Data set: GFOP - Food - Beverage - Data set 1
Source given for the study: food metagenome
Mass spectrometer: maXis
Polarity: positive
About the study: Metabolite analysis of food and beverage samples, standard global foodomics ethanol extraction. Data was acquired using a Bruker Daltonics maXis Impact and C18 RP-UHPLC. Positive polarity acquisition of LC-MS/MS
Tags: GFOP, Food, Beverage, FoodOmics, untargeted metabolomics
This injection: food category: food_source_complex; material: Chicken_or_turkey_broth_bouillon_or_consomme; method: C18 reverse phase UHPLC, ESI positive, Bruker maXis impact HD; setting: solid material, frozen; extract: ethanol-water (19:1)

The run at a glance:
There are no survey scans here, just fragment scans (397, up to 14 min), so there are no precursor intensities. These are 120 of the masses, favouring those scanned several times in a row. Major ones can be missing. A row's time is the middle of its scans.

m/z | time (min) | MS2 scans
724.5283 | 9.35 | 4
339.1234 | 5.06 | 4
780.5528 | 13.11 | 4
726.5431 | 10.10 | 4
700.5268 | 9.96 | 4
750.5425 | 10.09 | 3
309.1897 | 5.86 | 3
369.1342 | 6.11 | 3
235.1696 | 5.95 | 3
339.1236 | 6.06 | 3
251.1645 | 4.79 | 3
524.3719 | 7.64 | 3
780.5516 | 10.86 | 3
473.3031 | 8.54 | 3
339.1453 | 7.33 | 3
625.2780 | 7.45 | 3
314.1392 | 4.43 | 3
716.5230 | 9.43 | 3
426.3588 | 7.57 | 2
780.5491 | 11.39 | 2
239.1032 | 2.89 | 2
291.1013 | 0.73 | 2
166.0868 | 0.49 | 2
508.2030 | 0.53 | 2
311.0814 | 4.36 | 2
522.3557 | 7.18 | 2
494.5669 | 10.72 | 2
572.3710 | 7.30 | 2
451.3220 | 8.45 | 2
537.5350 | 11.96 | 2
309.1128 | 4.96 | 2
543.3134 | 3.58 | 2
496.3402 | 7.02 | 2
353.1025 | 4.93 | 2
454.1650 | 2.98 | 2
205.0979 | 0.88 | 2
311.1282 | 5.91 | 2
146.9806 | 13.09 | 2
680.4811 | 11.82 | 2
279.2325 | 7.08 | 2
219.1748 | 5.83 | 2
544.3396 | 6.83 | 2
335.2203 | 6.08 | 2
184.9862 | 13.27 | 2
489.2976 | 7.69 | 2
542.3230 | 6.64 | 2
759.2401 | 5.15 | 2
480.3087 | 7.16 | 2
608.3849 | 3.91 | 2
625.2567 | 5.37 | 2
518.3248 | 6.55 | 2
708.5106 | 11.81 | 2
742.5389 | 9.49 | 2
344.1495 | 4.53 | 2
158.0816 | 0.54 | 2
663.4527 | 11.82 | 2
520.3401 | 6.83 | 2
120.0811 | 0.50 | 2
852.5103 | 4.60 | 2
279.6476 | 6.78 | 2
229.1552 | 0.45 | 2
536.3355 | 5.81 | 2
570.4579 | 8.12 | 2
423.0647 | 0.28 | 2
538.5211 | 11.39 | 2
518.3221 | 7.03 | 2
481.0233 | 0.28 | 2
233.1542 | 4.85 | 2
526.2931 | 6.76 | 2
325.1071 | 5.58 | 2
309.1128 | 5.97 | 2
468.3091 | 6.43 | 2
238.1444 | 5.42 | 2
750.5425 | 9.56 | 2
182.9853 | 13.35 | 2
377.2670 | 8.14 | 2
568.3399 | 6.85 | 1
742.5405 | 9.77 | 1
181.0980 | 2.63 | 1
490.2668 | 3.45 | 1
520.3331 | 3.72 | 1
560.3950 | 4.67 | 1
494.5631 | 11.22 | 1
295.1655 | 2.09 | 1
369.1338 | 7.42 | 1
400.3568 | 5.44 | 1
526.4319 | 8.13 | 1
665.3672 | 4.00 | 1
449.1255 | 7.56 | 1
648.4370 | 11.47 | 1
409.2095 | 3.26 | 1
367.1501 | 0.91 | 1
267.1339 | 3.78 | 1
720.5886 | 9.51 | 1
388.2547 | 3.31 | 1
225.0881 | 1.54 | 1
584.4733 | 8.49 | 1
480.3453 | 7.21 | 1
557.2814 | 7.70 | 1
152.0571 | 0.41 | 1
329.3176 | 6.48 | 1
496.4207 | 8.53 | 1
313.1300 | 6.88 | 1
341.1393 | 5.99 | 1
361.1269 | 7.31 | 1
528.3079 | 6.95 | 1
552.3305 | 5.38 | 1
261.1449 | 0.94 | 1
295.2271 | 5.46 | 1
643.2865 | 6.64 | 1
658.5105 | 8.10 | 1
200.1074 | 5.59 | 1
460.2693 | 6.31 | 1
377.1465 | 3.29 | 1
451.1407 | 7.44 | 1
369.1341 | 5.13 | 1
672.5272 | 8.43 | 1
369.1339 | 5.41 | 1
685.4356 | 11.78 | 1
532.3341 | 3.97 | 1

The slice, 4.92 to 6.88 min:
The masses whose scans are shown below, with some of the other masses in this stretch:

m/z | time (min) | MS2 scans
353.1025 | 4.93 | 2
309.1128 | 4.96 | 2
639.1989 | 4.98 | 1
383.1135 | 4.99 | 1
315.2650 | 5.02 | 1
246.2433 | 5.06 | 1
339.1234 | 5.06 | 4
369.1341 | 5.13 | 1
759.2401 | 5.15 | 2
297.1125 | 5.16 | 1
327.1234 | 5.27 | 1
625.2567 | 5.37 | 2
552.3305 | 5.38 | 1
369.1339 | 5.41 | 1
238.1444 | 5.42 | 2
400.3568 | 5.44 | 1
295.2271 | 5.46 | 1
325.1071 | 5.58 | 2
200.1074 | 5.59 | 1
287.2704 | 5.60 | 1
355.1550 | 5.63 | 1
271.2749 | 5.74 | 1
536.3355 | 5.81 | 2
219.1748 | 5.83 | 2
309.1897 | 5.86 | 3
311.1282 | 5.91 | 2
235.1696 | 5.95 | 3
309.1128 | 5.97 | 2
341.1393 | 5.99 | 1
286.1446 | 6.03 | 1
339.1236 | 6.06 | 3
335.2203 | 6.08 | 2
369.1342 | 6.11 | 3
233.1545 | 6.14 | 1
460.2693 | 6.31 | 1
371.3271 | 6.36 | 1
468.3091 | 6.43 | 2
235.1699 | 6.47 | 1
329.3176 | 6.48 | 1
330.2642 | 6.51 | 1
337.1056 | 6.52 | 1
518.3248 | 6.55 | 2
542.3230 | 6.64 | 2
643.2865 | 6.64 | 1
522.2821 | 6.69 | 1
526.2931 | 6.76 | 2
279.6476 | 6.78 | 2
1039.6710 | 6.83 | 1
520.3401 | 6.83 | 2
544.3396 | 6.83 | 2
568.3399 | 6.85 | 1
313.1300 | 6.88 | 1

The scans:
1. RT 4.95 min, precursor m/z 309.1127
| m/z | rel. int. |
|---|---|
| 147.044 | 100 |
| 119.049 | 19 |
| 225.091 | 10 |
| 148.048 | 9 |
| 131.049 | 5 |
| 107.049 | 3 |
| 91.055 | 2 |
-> Neutral formula C19H16O4 ([M+H]+); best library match Bisdemethoxycurcumin, SMILES C(=Cc1ccc(O)cc1)C(=O)CC(=O)C=Cc1ccc(O)cc1. The spectrum does not separate it from 5-hydroxy-1,7-bis(4-hydroxyphenyl)hepta-1,4,6-trien-3-one (O=C(C=Cc1ccc(O)cc1)C=C(O)C=Cc1ccc(O)cc1).
Peak formulas, by exact mass:
91.055 C7H7+
107.049 C7H7O+
119.049 C8H7O+
131.049 C9H7O+
147.044 C9H7O2+
225.091 C15H13O2+

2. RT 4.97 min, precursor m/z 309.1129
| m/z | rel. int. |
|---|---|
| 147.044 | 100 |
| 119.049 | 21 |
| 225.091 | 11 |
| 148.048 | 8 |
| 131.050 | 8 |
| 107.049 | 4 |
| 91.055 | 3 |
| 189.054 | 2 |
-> [M+H]+ of Bisdemethoxycurcumin (C19H16O4); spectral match. O=C(C=Cc1ccc(O)cc1)CC(=O)C=Cc1ccc(O)cc1.
Peak formulas, by exact mass:
91.055 C7H7+ benzyl/tropylium
107.049 C7H7O+
119.049 C8H7O+ (piece *C=Cc1ccc(O)cc1)
131.050 C9H7O+
147.044 C9H7O2+ coumaroyl acylium
189.054 C11H9O3+ (piece *C(=O)CC(=O)C=Cc1ccc(O)cc1)
225.091 C15H13O2+

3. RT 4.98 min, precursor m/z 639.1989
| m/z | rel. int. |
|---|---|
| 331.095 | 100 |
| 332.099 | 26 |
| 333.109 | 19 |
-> Appears at about the same time as scan 1, and together they fit one molecule, C19H16O4, as [M+H]+ there and [2M+Na]+ here. [2M+Na]+ of C19H16O4, probably Bisdemethoxycurcumin, O=C(C=Cc1ccc(O)cc1)CC(=O)C=Cc1ccc(O)cc1. This ion alone may not settle the call. (p = 0.84).
Peak formulas, by exact mass:
333.109 C19H18NaO4+

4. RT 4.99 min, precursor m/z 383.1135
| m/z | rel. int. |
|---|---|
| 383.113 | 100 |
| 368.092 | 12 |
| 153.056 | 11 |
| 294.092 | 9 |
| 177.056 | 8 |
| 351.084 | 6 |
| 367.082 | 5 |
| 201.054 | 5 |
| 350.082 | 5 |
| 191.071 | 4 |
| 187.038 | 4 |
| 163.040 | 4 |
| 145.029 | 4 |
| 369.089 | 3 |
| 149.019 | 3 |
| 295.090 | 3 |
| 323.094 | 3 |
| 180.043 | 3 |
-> Best ion formula, uncertain: C21H19O7+. A better scan would help confirm this.

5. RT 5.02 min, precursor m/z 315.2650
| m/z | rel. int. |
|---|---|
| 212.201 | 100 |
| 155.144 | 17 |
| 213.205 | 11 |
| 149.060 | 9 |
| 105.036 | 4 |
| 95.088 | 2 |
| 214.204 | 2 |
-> Tentatively 2-[3-(decanoylamino)propyl-dimethylazaniumyl]acetate, CCCCCCCCCC(=O)NCCC[N+](C)(C)CC(=O)[O-] (C17H34N2O3, [M+H]+). (p = 0.53).
Ranked candidates for C17H34N2O3 [M+H]+:
2-[3-(decanoylamino)propyl-dimethylazaniumyl]acetate, CCCCCCCCCC(=O)NCCC[N+](C)(C)CC(=O)[O-]: 0.53
something else: 0.47
Peak formulas, by exact mass:
149.060 C9H9O2+
155.144 C10H19O+
212.201 C13H26NO+

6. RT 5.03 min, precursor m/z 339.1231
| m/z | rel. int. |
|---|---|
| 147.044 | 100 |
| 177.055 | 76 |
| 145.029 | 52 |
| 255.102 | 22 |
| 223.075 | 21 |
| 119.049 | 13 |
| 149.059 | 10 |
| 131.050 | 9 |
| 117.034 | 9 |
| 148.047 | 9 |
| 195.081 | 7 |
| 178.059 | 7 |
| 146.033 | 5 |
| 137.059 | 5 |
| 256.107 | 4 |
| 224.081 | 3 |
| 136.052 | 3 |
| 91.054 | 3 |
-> Neutral formula C20H18O5 ([M+H]+); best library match Demethoxycurcumin, SMILES c1cc(C=CC(=O)CC(=O)C=Cc2ccc(O)c(OC)c2)ccc1O.
Peak formulas, by exact mass:
117.034 C8H5O+
119.049 C8H7O+ (piece *C=Cc1ccc(O)cc1)
131.050 C9H7O+
137.059 C8H9O2+
145.029 C9H5O2+
147.044 C9H7O2+ coumaroyl acylium
149.059 C9H9O2+
177.055 C10H9O3+ feruloyl acylium
195.081 C14H11O+
223.075 C15H11O2+
255.102 C16H15O3+

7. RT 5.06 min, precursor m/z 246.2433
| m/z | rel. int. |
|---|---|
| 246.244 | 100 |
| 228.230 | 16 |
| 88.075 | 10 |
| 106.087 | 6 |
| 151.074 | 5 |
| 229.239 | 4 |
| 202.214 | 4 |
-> Ion formula C14H32NO2+; adduct and structure open. A better scan would help confirm this.

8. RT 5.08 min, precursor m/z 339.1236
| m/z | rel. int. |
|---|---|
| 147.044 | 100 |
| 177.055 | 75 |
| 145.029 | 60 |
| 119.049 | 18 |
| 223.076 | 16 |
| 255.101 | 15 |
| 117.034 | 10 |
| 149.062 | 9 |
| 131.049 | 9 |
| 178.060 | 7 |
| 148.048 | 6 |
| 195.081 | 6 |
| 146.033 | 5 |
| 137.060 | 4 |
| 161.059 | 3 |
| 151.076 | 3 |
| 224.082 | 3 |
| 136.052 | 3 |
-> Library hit: Demethoxycurcumin; C20H18O5; [M+H]+; COc1cc(C=CC(=O)CC(=O)C=Cc2ccc(O)cc2)ccc1O. (Phenylpropanoids and polyketides > Diarylheptanoids).
Peak formulas, by exact mass:
117.034 C8H5O+
119.049 C8H7O+ (piece *C=Cc1ccc(O)cc1)
131.049 C9H7O+
137.060 C8H9O2+
145.029 C9H5O2+
147.044 C9H7O2+ coumaroyl acylium
151.076 C9H11O2+
177.055 C10H9O3+ feruloyl acylium
195.081 C14H11O+
223.076 C15H11O2+
255.101 C16H15O3+

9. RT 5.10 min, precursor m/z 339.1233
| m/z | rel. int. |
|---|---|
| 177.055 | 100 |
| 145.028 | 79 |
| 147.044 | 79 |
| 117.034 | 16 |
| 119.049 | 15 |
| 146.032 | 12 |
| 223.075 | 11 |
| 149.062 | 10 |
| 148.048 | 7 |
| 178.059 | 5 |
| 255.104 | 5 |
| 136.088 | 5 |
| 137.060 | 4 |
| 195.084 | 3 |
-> [M+H]+, C20H18O5, COc1cc(C=CC(=O)CC(=O)C=Cc2ccc(O)cc2)ccc1O, Demethoxycurcumin [level 2] No standard was run, so an isomer is possible.
Peak formulas, by exact mass:
117.034 C8H5O+
119.049 C8H7O+ (piece *C=Cc1ccc(O)cc1)
137.060 C8H9O2+
145.028 C9H5O2+
147.044 C9H7O2+ coumaroyl acylium
177.055 C10H9O3+ feruloyl acylium
223.075 C15H11O2+

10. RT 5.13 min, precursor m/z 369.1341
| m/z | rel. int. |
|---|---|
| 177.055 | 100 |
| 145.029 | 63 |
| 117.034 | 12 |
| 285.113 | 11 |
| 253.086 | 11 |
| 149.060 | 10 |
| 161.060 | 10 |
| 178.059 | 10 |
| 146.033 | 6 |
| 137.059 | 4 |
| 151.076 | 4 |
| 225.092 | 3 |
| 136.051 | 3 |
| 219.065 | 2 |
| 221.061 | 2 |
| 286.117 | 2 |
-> Level 2: curcumin | C21H20O6 | [M+H]+ | COc1cc(C=CC(=O)CC(=O)C=Cc2ccc(O)c(OC)c2)ccc1O Ambiguous: COc1cc(C=CC(=O)C=C(O)C=Cc2ccc(O)c(OC)c2)ccc1O fits too. Class: Phenylpropanoids and polyketides > Diarylheptanoids.
Peak formulas, by exact mass:
117.034 C8H5O+
137.059 C8H9O2+
145.029 C9H5O2+
149.060 C9H9O2+
151.076 C9H11O2+
161.060 C10H9O2+
177.055 C10H9O3+
219.065 C12H11O4+
221.061 C15H9O2+
225.092 C15H13O2+
253.086 C16H13O3+
285.113 C17H17O4+

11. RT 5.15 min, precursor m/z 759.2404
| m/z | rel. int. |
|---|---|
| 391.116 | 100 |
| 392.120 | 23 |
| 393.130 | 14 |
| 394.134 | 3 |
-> Comes out with scan 10, and together they fit one molecule, C21H20O6, as [M+H]+ there and [2M+Na]+ here. That would make the ion C42H40NaO12+.
Peak formulas, by exact mass:
391.116 C21H20NaO6+

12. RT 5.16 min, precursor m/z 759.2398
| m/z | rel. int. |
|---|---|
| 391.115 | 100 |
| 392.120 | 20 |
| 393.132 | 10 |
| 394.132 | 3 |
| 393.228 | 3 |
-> Appears at about the same time as scan 10, and the two masses fit one molecule, C21H20O6, as [M+H]+ there and [2M+Na]+ here. That would make the ion C42H40NaO12+.
Peak formulas, by exact mass:
391.115 C21H20NaO6+
393.132 C21H22NaO6+

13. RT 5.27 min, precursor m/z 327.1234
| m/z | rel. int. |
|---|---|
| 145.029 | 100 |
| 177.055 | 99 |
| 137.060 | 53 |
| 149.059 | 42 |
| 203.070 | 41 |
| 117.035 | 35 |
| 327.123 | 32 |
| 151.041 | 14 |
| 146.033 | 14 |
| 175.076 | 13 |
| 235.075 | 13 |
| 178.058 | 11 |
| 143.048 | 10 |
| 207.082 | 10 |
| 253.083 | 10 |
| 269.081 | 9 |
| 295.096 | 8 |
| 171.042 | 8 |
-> Tentatively 1,5-Bis(4-hydroxy-3-methoxyphenyl)-1,4-pentadien-3-one, COc1cc(C=CC(=O)C=Cc2ccc(O)c(OC)c2)ccc1O (C19H18O5, [M+H]+). (p = 0.58). Likely class: Cinnamic acids and derivatives.
Ranked candidates for C19H18O5 [M+H]+:
1,5-Bis(4-hydroxy-3-methoxyphenyl)-1,4-pentadien-3-one, COc1cc(C=CC(=O)C=Cc2ccc(O)c(OC)c2)ccc1O: 0.58
1,5-bis(2-hydroxy-5-methoxyphenyl)penta-1,4-dien-3-one, COc1ccc(O)c(C=CC(=O)C=Cc2cc(OC)ccc2O)c1: 0.09
something else: 0.33
Peak formulas, by exact mass:
137.060 C8H9O2+
145.029 C9H5O2+
149.059 C9H9O2+
175.076 C11H11O2+
177.055 C10H9O3+
203.070 C12H11O3+
207.082 C15H11O+
235.075 C16H11O2+
269.081 C16H13O4+
295.096 C18H15O4+
327.123 C19H19O5+ precursor

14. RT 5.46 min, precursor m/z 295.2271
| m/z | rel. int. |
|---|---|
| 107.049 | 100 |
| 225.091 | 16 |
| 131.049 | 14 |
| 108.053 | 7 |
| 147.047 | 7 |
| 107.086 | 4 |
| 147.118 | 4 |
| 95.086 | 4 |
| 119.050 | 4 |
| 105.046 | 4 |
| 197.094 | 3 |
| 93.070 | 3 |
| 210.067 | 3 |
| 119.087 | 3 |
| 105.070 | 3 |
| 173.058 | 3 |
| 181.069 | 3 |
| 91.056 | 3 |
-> Likely formula C18H30O3 ([M+H]+, ion C18H31O3+). (p = 0.81).
Ranked candidates for C18H30O3 [M+H]+:
NP-40, CC(C)(C)CC(C)(C)c1ccc(OCCOCCO)cc1: 0.27
something else: 0.73
Peak formulas, by exact mass:
95.086 C7H11+
107.049 C7H7O+
107.086 C8H11+
119.050 C8H7O+
131.049 C9H7O+

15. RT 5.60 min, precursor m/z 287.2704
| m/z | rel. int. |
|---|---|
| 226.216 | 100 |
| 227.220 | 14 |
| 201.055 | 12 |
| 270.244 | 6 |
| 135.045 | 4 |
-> Likely formula C16H34N2O2 ([M+H]+, ion C16H35N2O2+). (p = 0.99).
Ranked candidates for C16H34N2O2 [M+H]+:
N-[2-(2-hydroxyethylamino)ethyl]dodecanamide, CCCCCCCCCCCC(=O)NCCNCCO: 0.47
N-(2-aminoethyl)-N-(2-hydroxyethyl)dodecanamide, CCCCCCCCCCCC(=O)N(CCN)CCO: 0.05
something else: 0.48
Peak formulas, by exact mass:
226.216 C14H28NO+
270.244 C16H32NO2+

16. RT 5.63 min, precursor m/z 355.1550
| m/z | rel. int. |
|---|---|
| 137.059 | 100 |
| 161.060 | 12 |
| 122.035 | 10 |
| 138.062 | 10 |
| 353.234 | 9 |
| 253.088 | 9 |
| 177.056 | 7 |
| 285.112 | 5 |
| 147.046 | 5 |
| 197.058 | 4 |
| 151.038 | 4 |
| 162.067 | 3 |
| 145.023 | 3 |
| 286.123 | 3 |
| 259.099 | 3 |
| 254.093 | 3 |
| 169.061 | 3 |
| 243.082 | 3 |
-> Ion formula C21H23O5+; adduct and structure open. (p = 0.98).
Ranked candidates for C21H22O5 [M+H]+:
1,7-bis(4-hydroxy-3-methoxyphenyl)hepta-4,6-dien-3-one, COc1cc(C=CC=CC(=O)CCc2ccc(O)c(OC)c2)ccc1O: 0.23
something else: 0.77
Peak formulas, by exact mass:
137.059 C8H9O2+
161.060 C10H9O2+
177.056 C10H9O3+
253.088 C16H13O3+
285.112 C17H17O4+

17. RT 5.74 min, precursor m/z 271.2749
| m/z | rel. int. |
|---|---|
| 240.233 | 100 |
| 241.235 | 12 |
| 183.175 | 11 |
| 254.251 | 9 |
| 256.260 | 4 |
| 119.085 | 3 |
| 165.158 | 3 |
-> Likely formula C16H34N2O ([M+H]+, ion C16H35N2O+). (p = 1.00).
Peak formulas, by exact mass:
183.175 C12H23O+
240.233 C15H30NO+

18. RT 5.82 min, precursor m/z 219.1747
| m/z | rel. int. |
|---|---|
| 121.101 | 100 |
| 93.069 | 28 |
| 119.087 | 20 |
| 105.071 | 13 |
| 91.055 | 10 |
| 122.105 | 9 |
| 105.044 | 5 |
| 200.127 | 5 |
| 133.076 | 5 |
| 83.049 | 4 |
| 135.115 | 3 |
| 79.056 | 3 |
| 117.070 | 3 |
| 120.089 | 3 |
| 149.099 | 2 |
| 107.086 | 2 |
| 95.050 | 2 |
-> Ion formula C15H23O+; adduct and structure open. (p = 1.00). Likely class: Prenol lipids.
Ranked candidates for C15H22O [M+H]+:
Curlone, C=C1C=CC(C(C)CC(=O)C=C(C)C)CC1: 0.25
something else: 0.75
Peak formulas, by exact mass:
83.049 C5H7O+
91.055 C7H7+
93.069 C7H9+
105.071 C8H9+
119.087 C9H11+
121.101 C9H13+

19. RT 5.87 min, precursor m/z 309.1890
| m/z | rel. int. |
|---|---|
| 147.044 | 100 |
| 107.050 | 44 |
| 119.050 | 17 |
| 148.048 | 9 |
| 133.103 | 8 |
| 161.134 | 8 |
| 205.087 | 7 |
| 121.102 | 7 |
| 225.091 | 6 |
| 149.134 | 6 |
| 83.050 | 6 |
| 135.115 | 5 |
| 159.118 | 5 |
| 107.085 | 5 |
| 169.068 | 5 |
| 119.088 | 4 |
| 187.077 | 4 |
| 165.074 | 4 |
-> By mass alone: 149.134 C11H17+, 121.102 C9H13+, 107.050 C7H7O+. Tentative formulas, best first: C18H29O2S+, score 0.14.

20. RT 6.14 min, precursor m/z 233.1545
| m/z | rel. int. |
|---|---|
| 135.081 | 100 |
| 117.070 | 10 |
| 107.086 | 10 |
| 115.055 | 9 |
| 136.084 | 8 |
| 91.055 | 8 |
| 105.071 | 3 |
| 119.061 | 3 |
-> Ion formula C15H21O2+; adduct and structure open. (p = 0.99).
Ranked candidates for C15H20O2 [M+H]+:
CC(C)=CC(=O)CC(C)c1ccc(C)cc1O: 0.09
Turmeronol A, CC(C)=CC(=O)CC(C)c1ccc(C)c(O)c1: 0.06
something else: 0.85
Peak formulas, by exact mass:
91.055 C7H7+
107.086 C8H11+
115.055 C9H7+
117.070 C9H9+
135.081 C9H11O+

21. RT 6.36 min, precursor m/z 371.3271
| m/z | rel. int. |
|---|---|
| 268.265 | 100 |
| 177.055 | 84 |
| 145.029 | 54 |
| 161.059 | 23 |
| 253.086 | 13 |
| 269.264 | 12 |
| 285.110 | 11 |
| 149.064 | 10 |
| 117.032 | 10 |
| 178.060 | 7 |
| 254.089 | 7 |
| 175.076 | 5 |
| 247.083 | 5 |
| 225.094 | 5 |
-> Best ion formula, uncertain: C21H43N2O3+. A better scan would help confirm this.

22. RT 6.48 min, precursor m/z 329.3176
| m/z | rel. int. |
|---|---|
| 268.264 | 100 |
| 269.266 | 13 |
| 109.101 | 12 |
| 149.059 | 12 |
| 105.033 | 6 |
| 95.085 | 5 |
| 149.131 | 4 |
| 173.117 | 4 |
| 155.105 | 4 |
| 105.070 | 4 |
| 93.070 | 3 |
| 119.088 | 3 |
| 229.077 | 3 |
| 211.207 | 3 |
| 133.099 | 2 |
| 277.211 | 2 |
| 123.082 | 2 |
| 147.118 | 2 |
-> [M+H]+ of C19H40N2O2; a weak lead is N,N-dimethyl-3-(tetradecanoylamino)propan-1-amine oxide, CCCCCCCCCCCCCC(=O)NCCC[N+](C)(C)[O-] or something close to it. (p = 0.69). Likely class: Fatty Acyls.
Peak formulas, by exact mass:
95.085 C7H11+
109.101 C8H13+
268.264 C17H34NO+

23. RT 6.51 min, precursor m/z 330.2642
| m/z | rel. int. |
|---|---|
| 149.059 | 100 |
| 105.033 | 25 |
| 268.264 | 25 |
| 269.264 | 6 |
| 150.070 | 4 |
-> Likely formula C18H35NO4 ([M+H]+, ion C18H36NO4+). (p = 0.70).
Peak formulas, by exact mass:
105.033 C7H5O+
149.059 C9H9O2+
268.264 C17H34NO+

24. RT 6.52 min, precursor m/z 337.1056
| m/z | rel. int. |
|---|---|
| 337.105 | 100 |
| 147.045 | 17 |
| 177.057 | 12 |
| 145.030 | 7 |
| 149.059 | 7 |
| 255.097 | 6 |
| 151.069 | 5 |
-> Ion formula C18H18NaO5+; adduct and structure open. This ion alone may not settle the call.

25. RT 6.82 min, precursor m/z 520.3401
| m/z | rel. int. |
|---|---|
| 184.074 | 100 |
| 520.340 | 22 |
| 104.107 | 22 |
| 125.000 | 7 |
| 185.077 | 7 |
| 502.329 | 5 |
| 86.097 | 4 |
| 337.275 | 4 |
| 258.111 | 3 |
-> [M+H]+ of LPC 18:2, C26H50NO7P (rule-based lipid annotation). The chain is known only by its carbons and double bonds.
Peak formulas, by exact mass:
104.107 C5H14NO+
125.000 C2H6O4P+
184.074 C5H15NO4P+
502.329 C26H49NO6P+
520.340 C26H51NO7P+ precursor

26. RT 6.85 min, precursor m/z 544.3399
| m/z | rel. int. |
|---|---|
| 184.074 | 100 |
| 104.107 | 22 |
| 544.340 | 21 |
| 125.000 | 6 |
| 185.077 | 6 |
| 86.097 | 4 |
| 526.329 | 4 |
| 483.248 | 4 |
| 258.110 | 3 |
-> Fragments are those of a lysophosphatidylcholine. Mass fits LPC 20:4, C28H50NO7P, as [M+H]+.
Peak formulas, by exact mass:
86.097 C5H12N+
104.107 C5H14NO+
125.000 C2H6O4P+
184.074 C5H15NO4P+
544.340 C28H51NO7P+ precursor

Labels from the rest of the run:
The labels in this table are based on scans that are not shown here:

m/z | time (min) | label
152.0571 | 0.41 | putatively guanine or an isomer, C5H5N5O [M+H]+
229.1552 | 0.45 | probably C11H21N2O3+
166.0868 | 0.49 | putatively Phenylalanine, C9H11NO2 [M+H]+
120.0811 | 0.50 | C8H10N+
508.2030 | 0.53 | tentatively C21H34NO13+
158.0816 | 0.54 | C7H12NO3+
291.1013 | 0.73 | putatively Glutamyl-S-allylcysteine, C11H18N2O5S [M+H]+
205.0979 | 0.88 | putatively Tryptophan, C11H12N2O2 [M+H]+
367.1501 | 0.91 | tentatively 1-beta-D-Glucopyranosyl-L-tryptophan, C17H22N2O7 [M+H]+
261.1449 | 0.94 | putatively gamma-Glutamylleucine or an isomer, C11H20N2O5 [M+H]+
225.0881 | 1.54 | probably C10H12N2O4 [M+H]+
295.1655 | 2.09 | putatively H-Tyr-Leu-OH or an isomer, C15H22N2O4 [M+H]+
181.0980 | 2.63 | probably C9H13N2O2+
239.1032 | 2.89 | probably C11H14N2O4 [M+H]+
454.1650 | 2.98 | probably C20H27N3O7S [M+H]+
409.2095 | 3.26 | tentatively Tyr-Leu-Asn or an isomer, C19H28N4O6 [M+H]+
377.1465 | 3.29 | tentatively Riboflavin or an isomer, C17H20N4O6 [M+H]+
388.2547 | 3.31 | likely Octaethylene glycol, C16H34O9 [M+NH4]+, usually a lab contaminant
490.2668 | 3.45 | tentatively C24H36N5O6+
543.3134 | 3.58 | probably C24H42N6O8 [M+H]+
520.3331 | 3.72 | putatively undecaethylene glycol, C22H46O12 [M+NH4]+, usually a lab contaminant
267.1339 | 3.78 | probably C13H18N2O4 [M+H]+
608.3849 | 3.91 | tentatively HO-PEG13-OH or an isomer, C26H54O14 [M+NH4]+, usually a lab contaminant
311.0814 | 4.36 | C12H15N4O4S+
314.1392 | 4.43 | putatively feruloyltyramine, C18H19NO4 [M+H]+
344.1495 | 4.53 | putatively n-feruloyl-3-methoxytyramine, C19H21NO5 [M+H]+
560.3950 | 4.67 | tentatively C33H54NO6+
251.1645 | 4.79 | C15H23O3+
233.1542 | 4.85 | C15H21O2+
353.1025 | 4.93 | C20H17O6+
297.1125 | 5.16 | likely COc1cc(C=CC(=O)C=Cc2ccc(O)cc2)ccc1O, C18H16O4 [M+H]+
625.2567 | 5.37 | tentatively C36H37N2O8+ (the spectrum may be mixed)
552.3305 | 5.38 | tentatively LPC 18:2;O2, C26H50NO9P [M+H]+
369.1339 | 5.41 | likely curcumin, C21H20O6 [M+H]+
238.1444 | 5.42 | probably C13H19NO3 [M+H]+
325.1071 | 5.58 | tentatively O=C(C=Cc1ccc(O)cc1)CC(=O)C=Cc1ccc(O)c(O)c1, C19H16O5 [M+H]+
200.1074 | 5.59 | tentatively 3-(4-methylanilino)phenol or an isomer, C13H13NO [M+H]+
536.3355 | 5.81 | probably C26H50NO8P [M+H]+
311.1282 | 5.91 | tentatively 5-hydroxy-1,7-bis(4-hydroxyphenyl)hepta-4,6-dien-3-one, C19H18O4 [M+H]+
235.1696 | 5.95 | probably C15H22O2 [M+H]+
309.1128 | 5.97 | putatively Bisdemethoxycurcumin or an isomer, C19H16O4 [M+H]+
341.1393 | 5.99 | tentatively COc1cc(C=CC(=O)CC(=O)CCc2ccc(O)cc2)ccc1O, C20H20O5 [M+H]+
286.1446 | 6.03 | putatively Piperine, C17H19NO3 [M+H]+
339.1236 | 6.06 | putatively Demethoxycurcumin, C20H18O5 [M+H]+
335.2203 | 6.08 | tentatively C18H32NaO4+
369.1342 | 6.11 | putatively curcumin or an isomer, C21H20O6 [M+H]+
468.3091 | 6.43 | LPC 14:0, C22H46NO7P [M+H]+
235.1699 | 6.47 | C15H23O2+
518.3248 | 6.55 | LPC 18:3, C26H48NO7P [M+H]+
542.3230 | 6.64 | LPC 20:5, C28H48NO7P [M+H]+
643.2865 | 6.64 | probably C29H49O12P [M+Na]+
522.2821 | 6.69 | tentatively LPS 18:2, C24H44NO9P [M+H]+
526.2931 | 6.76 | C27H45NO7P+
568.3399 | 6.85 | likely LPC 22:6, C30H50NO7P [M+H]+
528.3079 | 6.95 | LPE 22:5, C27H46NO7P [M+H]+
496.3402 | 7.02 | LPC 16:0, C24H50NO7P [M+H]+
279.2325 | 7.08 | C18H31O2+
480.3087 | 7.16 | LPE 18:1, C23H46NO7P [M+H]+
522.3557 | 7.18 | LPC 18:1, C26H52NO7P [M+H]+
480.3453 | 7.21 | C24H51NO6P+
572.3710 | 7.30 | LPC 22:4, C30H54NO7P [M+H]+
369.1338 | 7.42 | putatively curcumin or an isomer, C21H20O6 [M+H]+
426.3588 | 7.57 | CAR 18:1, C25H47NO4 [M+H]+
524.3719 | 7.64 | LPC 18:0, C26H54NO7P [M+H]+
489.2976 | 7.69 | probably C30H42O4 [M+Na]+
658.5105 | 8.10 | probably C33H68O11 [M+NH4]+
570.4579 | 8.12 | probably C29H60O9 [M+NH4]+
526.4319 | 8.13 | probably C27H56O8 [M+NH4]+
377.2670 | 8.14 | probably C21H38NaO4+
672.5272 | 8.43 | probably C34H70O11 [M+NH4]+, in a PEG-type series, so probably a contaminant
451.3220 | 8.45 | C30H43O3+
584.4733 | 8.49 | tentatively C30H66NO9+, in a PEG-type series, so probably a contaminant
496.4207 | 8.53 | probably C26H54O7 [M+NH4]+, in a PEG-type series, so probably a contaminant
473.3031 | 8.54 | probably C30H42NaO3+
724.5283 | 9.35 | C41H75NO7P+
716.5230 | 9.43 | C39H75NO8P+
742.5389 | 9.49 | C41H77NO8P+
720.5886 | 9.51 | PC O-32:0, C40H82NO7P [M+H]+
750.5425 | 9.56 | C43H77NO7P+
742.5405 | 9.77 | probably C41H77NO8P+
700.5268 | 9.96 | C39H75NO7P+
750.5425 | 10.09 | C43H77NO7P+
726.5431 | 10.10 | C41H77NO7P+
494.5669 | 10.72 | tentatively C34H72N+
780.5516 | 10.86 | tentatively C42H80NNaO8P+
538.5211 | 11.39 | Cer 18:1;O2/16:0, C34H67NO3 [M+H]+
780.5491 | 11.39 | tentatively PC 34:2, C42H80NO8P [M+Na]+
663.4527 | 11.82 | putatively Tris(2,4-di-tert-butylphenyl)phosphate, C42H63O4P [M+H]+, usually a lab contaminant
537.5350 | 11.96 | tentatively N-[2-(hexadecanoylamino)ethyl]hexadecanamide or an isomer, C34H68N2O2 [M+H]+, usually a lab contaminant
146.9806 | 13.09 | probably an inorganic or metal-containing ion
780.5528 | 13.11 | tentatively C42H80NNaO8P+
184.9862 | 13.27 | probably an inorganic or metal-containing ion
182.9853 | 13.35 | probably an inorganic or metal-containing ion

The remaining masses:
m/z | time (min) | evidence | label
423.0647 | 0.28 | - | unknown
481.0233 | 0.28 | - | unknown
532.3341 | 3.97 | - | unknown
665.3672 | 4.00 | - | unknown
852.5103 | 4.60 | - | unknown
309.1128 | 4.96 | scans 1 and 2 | putatively Bisdemethoxycurcumin or an isomer, C19H16O4 [M+H]+
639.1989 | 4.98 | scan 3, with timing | probably [2M+Na]+ of the molecule that gives 309.1128 (putatively Bisdemethoxycurcumin or an isomer)
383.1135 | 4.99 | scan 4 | tentatively C21H19O7+
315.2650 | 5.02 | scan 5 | tentatively 2-[3-(decanoylamino)propyl-dimethylazaniumyl]acetate, C17H34N2O3 [M+H]+, usually a lab contaminant
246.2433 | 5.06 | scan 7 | probably C14H32NO2+
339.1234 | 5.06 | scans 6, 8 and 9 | putatively Demethoxycurcumin, C20H18O5 [M+H]+
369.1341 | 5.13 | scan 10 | putatively curcumin or an isomer, C21H20O6 [M+H]+
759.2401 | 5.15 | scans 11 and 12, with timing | probably [2M+Na]+ of the molecule that gives 369.1341 (putatively curcumin or an isomer)
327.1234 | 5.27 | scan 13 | tentatively 1,5-Bis(4-hydroxy-3-methoxyphenyl)-1,4-pentadien-3-one, C19H18O5 [M+H]+
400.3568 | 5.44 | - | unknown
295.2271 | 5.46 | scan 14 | probably C18H30O3 [M+H]+
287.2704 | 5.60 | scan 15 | probably C16H34N2O2 [M+H]+
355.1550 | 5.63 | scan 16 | C21H23O5+
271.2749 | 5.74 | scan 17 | probably C16H34N2O [M+H]+
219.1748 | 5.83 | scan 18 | C15H23O+
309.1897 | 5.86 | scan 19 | unknown
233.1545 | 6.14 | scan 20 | C15H21O2+
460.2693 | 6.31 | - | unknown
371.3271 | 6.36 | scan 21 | tentatively C21H43N2O3+
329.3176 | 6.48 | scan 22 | tentatively N,N-dimethyl-3-(tetradecanoylamino)propan-1-amine oxide or an isomer, C19H40N2O2 [M+H]+, usually a lab contaminant
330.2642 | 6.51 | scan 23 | probably C18H35NO4 [M+H]+
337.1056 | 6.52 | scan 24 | probably C18H18NaO5+
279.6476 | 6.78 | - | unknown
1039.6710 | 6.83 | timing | probably [2M+H]+ of the molecule that gives 520.3401 (LPC 18:2)
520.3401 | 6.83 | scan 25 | LPC 18:2, C26H50NO7P [M+H]+
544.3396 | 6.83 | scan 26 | LPC 20:4, C28H50NO7P [M+H]+
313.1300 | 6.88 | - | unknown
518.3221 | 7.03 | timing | probably [M+Na]+ of the molecule that gives 496.3402 (LPC 16:0)
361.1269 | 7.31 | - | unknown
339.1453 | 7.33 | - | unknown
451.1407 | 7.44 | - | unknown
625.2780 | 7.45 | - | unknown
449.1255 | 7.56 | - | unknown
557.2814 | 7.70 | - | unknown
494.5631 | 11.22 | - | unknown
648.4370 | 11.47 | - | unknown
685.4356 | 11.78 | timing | probably [M+Na]+ of the molecule that gives 663.4527 (putatively Tris(2,4-di-tert-butylphenyl)phosphate), usually a lab contaminant
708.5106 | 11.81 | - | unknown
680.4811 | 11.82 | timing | probably [M+NH4]+ of the molecule that gives 663.4527 (putatively Tris(2,4-di-tert-butylphenyl)phosphate), usually a lab contaminant

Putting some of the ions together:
- At 4.96 min, 2 masses probably come from one molecule, putatively Bisdemethoxycurcumin or an isomer (C19H16O4): 309.1128 [M+H]+ and 639.1989 [2M+Na]+.
- At 5.13 min, 2 masses probably come from one molecule, putatively curcumin or an isomer (C21H20O6): 369.1341 [M+H]+ and 759.2401 [2M+Na]+.
- At 6.83 min, 2 masses probably come from one molecule, LPC 18:2 (C26H50NO7P): 520.3401 [M+H]+ and 1039.6710 [2M+H]+.
- At 7.02 min, 2 masses probably come from one molecule, LPC 16:0 (C24H50NO7P): 496.3402 [M+H]+ and 518.3221 [M+Na]+.
- At 11.82 min, 3 masses probably come from one molecule, putatively Tris(2,4-di-tert-butylphenyl)phosphate (C42H63O4P), usually a lab contaminant: 663.4527 [M+H]+, 685.4356 [M+Na]+ and 680.4811 [M+NH4]+.